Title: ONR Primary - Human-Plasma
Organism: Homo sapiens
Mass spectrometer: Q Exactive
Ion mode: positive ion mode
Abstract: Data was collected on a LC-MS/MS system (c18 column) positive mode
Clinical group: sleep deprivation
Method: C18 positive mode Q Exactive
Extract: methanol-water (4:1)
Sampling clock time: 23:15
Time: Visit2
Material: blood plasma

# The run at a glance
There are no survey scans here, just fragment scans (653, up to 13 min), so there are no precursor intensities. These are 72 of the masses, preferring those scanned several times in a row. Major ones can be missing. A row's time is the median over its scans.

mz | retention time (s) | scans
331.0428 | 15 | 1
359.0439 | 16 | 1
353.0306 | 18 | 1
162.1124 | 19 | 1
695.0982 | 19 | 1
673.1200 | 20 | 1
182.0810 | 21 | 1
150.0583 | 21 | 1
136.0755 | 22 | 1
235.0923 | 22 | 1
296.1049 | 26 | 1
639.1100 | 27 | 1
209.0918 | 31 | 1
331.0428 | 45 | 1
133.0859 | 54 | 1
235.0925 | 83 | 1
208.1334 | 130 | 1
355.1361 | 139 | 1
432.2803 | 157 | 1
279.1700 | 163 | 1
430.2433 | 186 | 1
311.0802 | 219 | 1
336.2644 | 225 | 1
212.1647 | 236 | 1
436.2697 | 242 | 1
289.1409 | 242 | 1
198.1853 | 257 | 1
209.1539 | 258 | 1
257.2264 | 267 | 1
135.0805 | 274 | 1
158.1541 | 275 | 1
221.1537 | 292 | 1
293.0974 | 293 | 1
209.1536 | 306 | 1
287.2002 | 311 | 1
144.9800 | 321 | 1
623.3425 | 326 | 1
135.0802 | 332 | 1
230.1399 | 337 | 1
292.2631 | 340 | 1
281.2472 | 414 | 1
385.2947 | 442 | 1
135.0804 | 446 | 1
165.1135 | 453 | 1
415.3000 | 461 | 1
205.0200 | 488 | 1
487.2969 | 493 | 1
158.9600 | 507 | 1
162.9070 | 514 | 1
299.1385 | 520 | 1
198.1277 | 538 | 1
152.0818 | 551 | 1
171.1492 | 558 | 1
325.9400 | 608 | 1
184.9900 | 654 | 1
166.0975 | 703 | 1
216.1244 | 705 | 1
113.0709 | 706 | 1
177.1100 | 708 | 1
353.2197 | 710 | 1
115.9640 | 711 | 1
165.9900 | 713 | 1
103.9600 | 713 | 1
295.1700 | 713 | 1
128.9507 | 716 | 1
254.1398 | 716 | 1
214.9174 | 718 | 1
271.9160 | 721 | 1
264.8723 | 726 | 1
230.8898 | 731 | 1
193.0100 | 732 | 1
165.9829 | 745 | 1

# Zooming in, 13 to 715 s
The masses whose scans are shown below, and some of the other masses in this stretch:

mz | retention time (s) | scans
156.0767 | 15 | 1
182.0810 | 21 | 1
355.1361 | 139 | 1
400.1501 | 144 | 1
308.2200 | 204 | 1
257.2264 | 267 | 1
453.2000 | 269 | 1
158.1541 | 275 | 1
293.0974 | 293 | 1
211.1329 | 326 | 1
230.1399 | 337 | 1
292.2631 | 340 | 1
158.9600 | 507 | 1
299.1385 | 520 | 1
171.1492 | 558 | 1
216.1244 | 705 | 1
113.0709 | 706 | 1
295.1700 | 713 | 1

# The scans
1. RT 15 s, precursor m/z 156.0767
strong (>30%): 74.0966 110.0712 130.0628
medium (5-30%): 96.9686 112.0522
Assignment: Ion formula C6H10N3O2+; adduct and structure open.

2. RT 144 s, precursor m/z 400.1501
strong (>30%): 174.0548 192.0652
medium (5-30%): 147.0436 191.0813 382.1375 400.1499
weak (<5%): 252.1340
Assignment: Ion formula probably C20H22N3O6+. Confidence 0.87.
Fragment ions:
400.1499 C20H22N3O6+ precursor
252.1340 C12H18N3O3+
192.0652 C10H10NO3+
191.0813 C10H11N2O2+
174.0548 C10H8NO2+
147.0436 C9H7O2+

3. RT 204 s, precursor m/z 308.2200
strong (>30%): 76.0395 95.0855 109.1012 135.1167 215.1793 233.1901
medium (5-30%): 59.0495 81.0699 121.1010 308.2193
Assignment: Tentatively the lipid FA 16:3 amide of glycine (C18H29NO3, [M+H]+). Confidence 0.54.
Fragment ions:
308.2193 C18H30NO3+ precursor
233.1901 C16H25O+
215.1793 C16H23+
135.1167 C10H15+
121.1010 C9H13+
109.1012 C8H13+
95.0855 C7H11+
81.0699 C6H9+
76.0395 C2H6NO2+
59.0495 C3H7O+

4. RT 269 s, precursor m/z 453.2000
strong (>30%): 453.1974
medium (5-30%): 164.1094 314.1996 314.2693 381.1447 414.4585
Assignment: Ion formula probably C23H30N2NaO6+. A better scan would help confirm this.

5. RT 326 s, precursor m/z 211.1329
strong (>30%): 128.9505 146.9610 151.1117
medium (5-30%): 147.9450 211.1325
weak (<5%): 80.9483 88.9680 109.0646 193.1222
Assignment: Ion formula probably C12H19O3+. Some main peaks are unassigned, so the spectrum may be mixed.

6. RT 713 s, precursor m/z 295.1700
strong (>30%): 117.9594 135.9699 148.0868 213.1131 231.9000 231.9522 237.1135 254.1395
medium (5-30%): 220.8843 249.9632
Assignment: Small ions: 148.0868 C8H10N3+.

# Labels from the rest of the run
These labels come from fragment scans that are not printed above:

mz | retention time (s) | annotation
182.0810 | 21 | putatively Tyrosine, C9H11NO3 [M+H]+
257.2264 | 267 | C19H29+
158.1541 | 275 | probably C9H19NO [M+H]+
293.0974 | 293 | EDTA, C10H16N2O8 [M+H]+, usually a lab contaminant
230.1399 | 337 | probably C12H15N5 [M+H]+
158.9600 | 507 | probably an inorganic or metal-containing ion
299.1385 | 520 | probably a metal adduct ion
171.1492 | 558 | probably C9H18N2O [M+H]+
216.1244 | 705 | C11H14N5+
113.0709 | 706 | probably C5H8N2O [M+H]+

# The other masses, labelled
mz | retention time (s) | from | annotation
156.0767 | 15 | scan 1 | probably C6H10N3O2+
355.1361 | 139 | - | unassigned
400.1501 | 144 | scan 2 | tentatively C20H22N3O6+
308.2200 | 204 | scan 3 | tentatively FA 16:3 amide of glycine, C18H29NO3 [M+H]+
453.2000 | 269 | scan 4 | tentatively C23H30N2NaO6+
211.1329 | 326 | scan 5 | tentatively C12H19O3+ (the spectrum may be mixed)
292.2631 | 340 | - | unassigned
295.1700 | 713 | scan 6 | unassigned